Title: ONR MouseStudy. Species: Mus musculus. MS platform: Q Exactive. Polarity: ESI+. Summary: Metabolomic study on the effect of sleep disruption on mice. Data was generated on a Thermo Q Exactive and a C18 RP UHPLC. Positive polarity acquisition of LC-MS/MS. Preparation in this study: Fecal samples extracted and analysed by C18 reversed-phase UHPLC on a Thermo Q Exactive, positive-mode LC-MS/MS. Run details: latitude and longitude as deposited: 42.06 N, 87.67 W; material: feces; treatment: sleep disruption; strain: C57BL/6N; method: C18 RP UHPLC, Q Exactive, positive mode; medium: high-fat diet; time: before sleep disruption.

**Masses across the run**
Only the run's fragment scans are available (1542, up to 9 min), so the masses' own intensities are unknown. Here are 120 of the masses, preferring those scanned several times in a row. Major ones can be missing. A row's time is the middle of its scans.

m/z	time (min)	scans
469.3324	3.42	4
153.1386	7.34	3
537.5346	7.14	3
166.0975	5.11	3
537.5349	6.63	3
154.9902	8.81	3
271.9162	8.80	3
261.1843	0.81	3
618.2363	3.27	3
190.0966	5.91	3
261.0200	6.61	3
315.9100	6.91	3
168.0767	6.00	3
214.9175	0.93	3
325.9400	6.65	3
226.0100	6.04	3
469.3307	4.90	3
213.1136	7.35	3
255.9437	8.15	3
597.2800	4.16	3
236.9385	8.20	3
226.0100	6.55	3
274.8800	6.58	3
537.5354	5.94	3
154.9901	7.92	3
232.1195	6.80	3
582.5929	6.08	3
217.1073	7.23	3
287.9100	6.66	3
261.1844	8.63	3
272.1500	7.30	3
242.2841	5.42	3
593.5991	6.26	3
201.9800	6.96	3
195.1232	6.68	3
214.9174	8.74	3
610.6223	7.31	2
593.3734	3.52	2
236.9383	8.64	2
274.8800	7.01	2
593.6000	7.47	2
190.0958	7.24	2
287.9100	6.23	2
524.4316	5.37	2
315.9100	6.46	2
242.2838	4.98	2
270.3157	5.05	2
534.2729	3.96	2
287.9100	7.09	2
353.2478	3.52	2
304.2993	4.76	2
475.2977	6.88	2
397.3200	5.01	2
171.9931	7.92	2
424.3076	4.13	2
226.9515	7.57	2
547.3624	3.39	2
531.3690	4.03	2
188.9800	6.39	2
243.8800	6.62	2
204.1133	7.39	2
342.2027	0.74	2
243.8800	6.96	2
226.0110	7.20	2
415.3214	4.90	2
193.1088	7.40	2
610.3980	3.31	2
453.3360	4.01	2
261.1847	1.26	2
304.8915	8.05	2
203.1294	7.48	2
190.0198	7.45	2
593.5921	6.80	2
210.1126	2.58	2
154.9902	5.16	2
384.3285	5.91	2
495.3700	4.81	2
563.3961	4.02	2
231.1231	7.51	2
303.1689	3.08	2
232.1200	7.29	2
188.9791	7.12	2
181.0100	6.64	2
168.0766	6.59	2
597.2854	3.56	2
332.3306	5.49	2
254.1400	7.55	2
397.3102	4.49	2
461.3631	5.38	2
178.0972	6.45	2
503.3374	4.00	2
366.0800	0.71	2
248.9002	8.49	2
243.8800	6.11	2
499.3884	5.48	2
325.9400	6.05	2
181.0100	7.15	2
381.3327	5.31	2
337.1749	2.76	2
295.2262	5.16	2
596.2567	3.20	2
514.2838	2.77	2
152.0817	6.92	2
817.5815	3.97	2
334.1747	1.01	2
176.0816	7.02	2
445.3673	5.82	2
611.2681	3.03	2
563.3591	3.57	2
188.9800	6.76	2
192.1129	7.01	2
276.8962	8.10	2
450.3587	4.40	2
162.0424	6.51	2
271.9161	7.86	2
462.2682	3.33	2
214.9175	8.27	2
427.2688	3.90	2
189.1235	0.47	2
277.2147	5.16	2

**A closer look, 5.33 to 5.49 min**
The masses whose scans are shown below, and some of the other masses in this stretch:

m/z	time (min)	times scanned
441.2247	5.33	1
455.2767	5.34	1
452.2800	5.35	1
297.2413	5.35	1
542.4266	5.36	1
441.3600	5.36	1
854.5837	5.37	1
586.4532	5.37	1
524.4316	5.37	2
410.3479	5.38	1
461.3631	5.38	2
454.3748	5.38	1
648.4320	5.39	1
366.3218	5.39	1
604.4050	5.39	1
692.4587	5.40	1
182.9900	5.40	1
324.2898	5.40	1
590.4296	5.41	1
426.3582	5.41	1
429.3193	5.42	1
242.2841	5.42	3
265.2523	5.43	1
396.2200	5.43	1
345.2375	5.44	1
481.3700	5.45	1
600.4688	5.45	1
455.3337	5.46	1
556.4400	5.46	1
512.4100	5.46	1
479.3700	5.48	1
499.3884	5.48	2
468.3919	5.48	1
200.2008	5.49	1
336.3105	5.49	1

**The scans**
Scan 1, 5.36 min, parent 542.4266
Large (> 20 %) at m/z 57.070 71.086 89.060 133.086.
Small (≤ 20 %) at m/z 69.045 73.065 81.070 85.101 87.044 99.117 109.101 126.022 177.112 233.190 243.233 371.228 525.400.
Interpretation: [M+NH4]+ of C27H56O9; a weak lead is CCCCCCCCCCCOCCOCCOCCOCCOCCOCCOCCOCCO or something close to it. Estimated probability 0.60. Likely class: Organooxygen compounds.
Peak formulas, by exact mass: 57.070 = C4H9+ | 71.086 = C5H11+ | 73.065 = C4H9O+ | 85.101 = C6H13+ | 87.044 = C4H7O2+ | 89.060 = C4H9O2+ | 133.086 = C6H13O3+ | 177.112 = C8H17O4+ | 233.190 = C16H25O+ | 371.228 = C16H35O9+ | 525.400 = C27H57O9+ loss of NH3

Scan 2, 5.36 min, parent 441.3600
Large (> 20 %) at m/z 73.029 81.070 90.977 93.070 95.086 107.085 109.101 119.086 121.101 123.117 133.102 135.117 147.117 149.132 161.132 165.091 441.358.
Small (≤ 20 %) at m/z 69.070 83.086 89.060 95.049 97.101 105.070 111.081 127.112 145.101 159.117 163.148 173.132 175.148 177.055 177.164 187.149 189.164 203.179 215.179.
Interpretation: Small ions: 173.132 C13H17+, 163.148 C12H19+, 161.132 C12H17+, 159.117 C12H15+, 149.132 C11H17+, 147.117 C11H15+, 145.101 C11H13+, 135.117 C10H15+, 133.102 C10H13+, 123.117 C9H15+, 121.101 C9H13+, 119.086 C9H11+, 109.101 C8H13+, 107.085 C8H11+, 105.070 C8H9+, 97.101 C7H13+, 95.086 C7H11+, 93.070 C7H9+, 89.060 C4H9O2+, 83.086 C6H11+, 81.070 C6H9+, 73.029 C3H5O2+, 69.070 C5H9+.

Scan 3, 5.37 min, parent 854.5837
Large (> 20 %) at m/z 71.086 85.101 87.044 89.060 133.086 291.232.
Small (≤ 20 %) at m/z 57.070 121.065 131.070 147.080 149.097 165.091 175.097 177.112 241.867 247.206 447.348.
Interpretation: [M+NH4]+ of C43H80O15; a weak lead is CCCCCCCCCc1ccc(OCCOCCOCCOCCOCCOCCOCCOCCOCCOCCOCCOCCOCCOCCO)cc1 or something close to it. Estimated probability 0.52. Likely class: Phenol ethers.
Structure candidates for C43H80O15 [M+NH4]+, most likely first: CCCCCCCCCc1ccc(OCCOCCOCCOCCOCCOCCOCCOCCOCCOCCOCCOCCOCCOCCO)cc1: 0.33 | CCC(C)CCC(CC)c1ccc(OCCOCCOCCOCCOCCOCCOCCOCCOCCOCCOCCOCCOCCOCCO)cc1: 0.06 | CCCCCCC(C)(C)c1ccc(OCCOCCOCCOCCOCCOCCOCCOCCOCCOCCOCCOCCOCCOCCO)cc1: 0.04 | something else: 0.57
Peak formulas, by exact mass: 57.070 = C4H9+ | 71.086 = C5H11+ | 85.101 = C6H13+ | 87.044 = C4H7O2+ | 89.060 = C4H9O2+ | 121.065 = C8H9O+ | 131.070 = C6H11O3+ | 133.086 = C6H13O3+ | 147.080 = C10H11O+ | 175.097 = C8H15O4+ | 177.112 = C8H17O4+ | 247.206 = C17H27O+ | 291.232 = C19H31O2+

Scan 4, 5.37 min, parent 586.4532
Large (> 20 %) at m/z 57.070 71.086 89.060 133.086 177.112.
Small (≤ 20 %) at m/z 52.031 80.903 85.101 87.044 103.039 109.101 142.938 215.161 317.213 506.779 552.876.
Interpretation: [M+NH4]+ of C29H60O10; a weak lead is CCCCCCCCCCCOCCOCCOCCOCCOCCOCCOCCOCCOCCO or something close to it. Estimated probability 0.52. Likely class: Organooxygen compounds.
Peak formulas, by exact mass: 57.070 = C4H9+ | 71.086 = C5H11+ | 85.101 = C6H13+ | 87.044 = C4H7O2+ | 89.060 = C4H9O2+ | 103.039 = C4H7O3+ | 109.101 = C8H13+ | 133.086 = C6H13O3+ | 177.112 = C8H17O4+ | 317.213 = C20H29O3+

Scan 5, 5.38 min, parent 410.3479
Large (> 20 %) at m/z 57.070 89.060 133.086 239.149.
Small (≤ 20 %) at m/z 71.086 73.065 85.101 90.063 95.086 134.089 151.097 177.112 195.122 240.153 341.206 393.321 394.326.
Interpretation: [M+NH4]+ of C21H44O6; a weak lead is 2-[2-[2-[2-(2-undecoxyethoxy)ethoxy]ethoxy]ethoxy]ethanol, CCCCCCCCCCCOCCOCCOCCOCCOCCO or something close to it. Estimated probability 0.57. Likely class: Organooxygen compounds.
Peak formulas, by exact mass: 57.070 = C4H9+ | 71.086 = C5H11+ | 85.101 = C6H13+ | 151.097 = C6H15O4+ | 195.122 = C8H19O5+ | 239.149 = C10H23O6+ | 393.321 = C21H45O6+ loss of NH3

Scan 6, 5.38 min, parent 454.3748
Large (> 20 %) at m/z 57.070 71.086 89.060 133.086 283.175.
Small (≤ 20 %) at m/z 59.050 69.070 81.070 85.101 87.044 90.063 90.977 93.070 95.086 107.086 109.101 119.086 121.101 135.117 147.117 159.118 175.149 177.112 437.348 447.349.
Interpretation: [M+NH4]+ of C23H48O7; a weak lead is CCCCCCCCCCCOCCOCCOCCOCCOCCOCCO or something close to it. Estimated probability 0.61. Likely class: Organooxygen compounds.
Peak formulas, by exact mass: 57.070 = C4H9+ | 59.050 = C3H7O+ | 71.086 = C5H11+ | 81.070 = C6H9+ | 85.101 = C6H13+ | 89.060 = C4H9O2+ | 93.070 = C7H9+ | 95.086 = C7H11+ | 107.086 = C8H11+ | 109.101 = C8H13+ | 119.086 = C9H11+ | 121.101 = C9H13+ | 133.086 = C6H13O3+ | 147.117 = C11H15+ | 159.118 = C12H15+ | 175.149 = C13H19+ | 177.112 = C8H17O4+ | 283.175 = C12H27O7+ | 437.348 = C23H49O7+ loss of NH3

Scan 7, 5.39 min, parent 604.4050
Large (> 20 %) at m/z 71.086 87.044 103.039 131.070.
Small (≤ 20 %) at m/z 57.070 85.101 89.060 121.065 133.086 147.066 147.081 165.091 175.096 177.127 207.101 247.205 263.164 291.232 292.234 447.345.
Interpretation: [M+NH4]+ of C31H54O10; a weak lead is CCCCCCCCCc1ccc(OCCOCCOCCOCCOCCOCCOCCOCC(=O)O)cc1 or something close to it. Estimated probability 0.52. Likely class: Phenol ethers.
Structure candidates for C31H54O10 [M+NH4]+, most likely first: CCCCCCCCCc1ccc(OCCOCCOCCOCCOCCOCCOCCOCC(=O)O)cc1: 0.39 | CCC(C)CCC(CC)c1ccc(OCCOCCOCCOCCOCCOCCOCCOCC(=O)O)cc1: 0.05 | CCCCCCC(C)(C)c1ccc(OCCOCCOCCOCCOCCOCCOCCOCC(=O)O)cc1 (in silico): 0.03 | something else: 0.53
Peak formulas, by exact mass: 57.070 = C4H9+ | 71.086 = C5H11+ | 85.101 = C6H13+ | 87.044 = C4H7O2+ | 89.060 = C4H9O2+ | 103.039 = C4H7O3+ | 121.065 = C8H9O+ | 131.070 = C6H11O3+ | 133.086 = C6H13O3+ | 147.066 = C6H11O4+ | 147.081 = C10H11O+ | 165.091 = C10H13O2+ | 175.096 = C8H15O4+ | 177.127 = C12H17O+ | 207.101 = C12H15O3+ | 247.205 = C17H27O+ | 263.164 = C16H23O3+ | 291.232 = C19H31O2+ | 447.345 = C28H47O4+

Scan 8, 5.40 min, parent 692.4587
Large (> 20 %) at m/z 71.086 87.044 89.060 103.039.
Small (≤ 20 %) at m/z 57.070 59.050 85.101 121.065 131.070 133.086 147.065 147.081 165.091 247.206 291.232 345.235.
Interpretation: [M+NH4]+ of C35H62O12; a weak lead is CCCCCCCCCc1ccc(OCCOCCOCCOCCOCCOCCOCCOCCOCCOCC(=O)O)cc1 or something close to it. Estimated probability 0.53.
Structure candidates for C35H62O12 [M+NH4]+, most likely first: CCCCCCCCCc1ccc(OCCOCCOCCOCCOCCOCCOCCOCCOCCOCC(=O)O)cc1: 0.42 | CCC(C)CCC(CC)c1ccc(OCCOCCOCCOCCOCCOCCOCCOCCOCCOCC(=O)O)cc1: 0.06 | something else: 0.52
Peak formulas, by exact mass: 57.070 = C4H9+ | 71.086 = C5H11+ | 85.101 = C6H13+ | 87.044 = C4H7O2+ | 89.060 = C4H9O2+ | 103.039 = C4H7O3+ | 121.065 = C8H9O+ | 131.070 = C6H11O3+ | 133.086 = C6H13O3+ | 147.065 = C6H11O4+ | 247.206 = C17H27O+ | 291.232 = C19H31O2+

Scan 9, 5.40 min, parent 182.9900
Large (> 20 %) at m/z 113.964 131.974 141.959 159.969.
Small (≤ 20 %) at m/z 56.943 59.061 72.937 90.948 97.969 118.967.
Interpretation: Likely inorganic or metal-containing ion. Estimated probability 0.80.

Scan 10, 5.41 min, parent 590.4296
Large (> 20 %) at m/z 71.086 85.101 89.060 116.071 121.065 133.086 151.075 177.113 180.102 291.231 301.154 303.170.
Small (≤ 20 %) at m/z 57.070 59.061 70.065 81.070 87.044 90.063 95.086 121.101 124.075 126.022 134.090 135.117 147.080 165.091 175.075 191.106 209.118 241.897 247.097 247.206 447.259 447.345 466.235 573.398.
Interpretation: Ion formula C31H60NO9+; adduct and structure open. Estimated probability 0.93. Likely class: Phenol ethers.
Peak formulas, by exact mass: 57.070 = C4H9+ | 71.086 = C5H11+ | 85.101 = C6H13+ | 87.044 = C4H7O2+ | 95.086 = C7H11+ | 121.065 = C8H9O+ | 147.080 = C10H11O+ | 151.075 = C9H11O2+ | 165.091 = C10H13O2+ | 175.075 = C11H11O2+ | 180.102 = C10H14NO2+ | 191.106 = C12H15O2+ | 209.118 = C12H17O3+ | 247.206 = C17H27O+ | 291.231 = C19H31O2+ | 301.154 = C14H23NO6+• | 447.259 = C22H39O9+ | 447.345 = C28H47O4+ | 573.398 = C31H57O9+ loss of NH3

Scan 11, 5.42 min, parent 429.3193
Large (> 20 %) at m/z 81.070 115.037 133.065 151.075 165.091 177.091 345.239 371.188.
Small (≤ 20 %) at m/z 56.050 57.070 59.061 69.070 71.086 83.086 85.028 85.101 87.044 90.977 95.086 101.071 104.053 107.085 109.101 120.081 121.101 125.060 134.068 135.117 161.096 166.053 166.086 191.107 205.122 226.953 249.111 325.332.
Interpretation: Small ions: 121.101 C9H13+, 120.081 C8H10N+, 107.085 C8H11+, 101.071 C4H9N2O+, 95.086 C7H11+, 87.044 C4H7O2+, 85.101 C6H13+, 85.028 C4H5O2+, 81.070 C6H9+, 69.070 C5H9+, 59.061 C2H7N2+.

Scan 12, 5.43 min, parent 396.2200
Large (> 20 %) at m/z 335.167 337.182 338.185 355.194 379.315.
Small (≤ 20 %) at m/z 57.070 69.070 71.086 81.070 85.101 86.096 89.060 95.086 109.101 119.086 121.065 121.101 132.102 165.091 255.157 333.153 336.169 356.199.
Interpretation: Small ions: 119.086 C9H11+, 109.101 C8H13+, 95.086 C7H11+, 89.060 C4H9O2+, 86.096 C5H12N+, 81.070 C6H9+, 57.070 C4H9+.

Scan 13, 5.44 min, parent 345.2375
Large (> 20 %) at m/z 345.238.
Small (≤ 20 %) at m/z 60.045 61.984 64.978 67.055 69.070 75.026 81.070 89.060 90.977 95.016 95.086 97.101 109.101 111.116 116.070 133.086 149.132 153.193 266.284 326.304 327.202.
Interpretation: Ion formula probably C20H34NaO3+. This scan alone may not settle the call.

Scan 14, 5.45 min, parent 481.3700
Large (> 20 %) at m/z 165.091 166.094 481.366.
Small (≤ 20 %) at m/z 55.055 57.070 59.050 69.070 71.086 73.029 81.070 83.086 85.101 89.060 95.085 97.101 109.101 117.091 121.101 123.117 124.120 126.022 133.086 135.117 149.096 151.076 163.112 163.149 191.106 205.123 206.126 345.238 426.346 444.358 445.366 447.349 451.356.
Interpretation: Small ions: 149.096 C10H13O+, 135.117 C10H15+, 123.117 C9H15+, 121.101 C9H13+, 109.101 C8H13+, 97.101 C7H13+, 95.085 C7H11+, 89.060 C4H9O2+, 85.101 C6H13+, 83.086 C6H11+, 81.070 C6H9+, 73.029 C3H5O2+, 71.086 C5H11+, 69.070 C5H9+, 59.050 C3H7O+, 57.070 C4H9+.

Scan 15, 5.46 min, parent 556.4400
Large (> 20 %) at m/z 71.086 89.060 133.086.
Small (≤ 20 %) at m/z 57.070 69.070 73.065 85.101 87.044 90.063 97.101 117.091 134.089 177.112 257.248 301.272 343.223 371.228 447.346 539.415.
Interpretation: [M+NH4]+ of C28H58O9; probably Octaethylene glycol monododecyl ether, CCCCCCCCCCCCOCCOCCOCCOCCOCCOCCOCCOCCO or a near isomer. Estimated probability 0.74. Likely class: Organooxygen compounds.
Peak formulas, by exact mass: 57.070 = C4H9+ | 71.086 = C5H11+ | 73.065 = C4H9O+ | 85.101 = C6H13+ | 87.044 = C4H7O2+ | 89.060 = C4H9O2+ | 133.086 = C6H13O3+ | 177.112 = C8H17O4+ | 371.228 = C16H35O9+

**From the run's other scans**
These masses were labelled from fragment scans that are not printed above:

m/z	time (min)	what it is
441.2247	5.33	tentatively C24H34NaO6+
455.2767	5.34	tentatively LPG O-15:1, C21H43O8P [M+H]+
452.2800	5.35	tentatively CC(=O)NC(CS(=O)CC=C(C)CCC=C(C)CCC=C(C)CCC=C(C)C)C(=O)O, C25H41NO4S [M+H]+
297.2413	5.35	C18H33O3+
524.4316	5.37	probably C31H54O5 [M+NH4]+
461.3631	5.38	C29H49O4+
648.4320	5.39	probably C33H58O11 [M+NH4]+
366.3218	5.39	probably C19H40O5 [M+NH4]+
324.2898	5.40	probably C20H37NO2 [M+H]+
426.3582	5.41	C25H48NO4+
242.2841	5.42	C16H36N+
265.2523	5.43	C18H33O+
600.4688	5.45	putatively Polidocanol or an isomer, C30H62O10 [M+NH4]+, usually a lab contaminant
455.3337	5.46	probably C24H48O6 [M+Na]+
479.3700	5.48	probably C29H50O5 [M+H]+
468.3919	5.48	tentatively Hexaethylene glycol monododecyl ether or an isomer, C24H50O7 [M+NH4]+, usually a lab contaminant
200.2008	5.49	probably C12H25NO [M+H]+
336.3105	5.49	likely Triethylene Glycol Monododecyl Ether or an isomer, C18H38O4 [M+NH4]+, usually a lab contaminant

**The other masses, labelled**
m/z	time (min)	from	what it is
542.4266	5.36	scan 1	tentatively CCCCCCCCCCCOCCOCCOCCOCCOCCOCCOCCOCCO or an isomer, C27H56O9 [M+NH4]+, usually a lab contaminant
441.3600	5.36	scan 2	unknown
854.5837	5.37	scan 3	tentatively CCCCCCCCCc1ccc(OCCOCCOCCOCCOCCOCCOCCOCCOCCOCCOCCOCCOCCOCCO)cc1 or an isomer, C43H80O15 [M+NH4]+, usually a lab contaminant
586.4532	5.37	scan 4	tentatively CCCCCCCCCCCOCCOCCOCCOCCOCCOCCOCCOCCOCCO or an isomer, C29H60O10 [M+NH4]+, usually a lab contaminant
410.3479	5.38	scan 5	tentatively 2-[2-[2-[2-(2-undecoxyethoxy)ethoxy]ethoxy]ethoxy]ethanol or an isomer, C21H44O6 [M+NH4]+, usually a lab contaminant
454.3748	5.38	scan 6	tentatively CCCCCCCCCCCOCCOCCOCCOCCOCCOCCO or an isomer, C23H48O7 [M+NH4]+, usually a lab contaminant
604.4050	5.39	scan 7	tentatively CCCCCCCCCc1ccc(OCCOCCOCCOCCOCCOCCOCCOCC(=O)O)cc1 or an isomer, C31H54O10 [M+NH4]+, usually a lab contaminant
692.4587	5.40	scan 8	tentatively CCCCCCCCCc1ccc(OCCOCCOCCOCCOCCOCCOCCOCCOCCOCC(=O)O)cc1 or an isomer, C35H62O12 [M+NH4]+, usually a lab contaminant
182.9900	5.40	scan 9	probably an inorganic or metal-containing ion
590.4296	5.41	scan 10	C31H60NO9+
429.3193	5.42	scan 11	unknown
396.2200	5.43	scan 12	unknown
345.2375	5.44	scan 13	tentatively C20H34NaO3+
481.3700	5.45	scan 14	unknown
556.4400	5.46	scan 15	likely Octaethylene glycol monododecyl ether or an isomer, C28H58O9 [M+NH4]+, usually a lab contaminant
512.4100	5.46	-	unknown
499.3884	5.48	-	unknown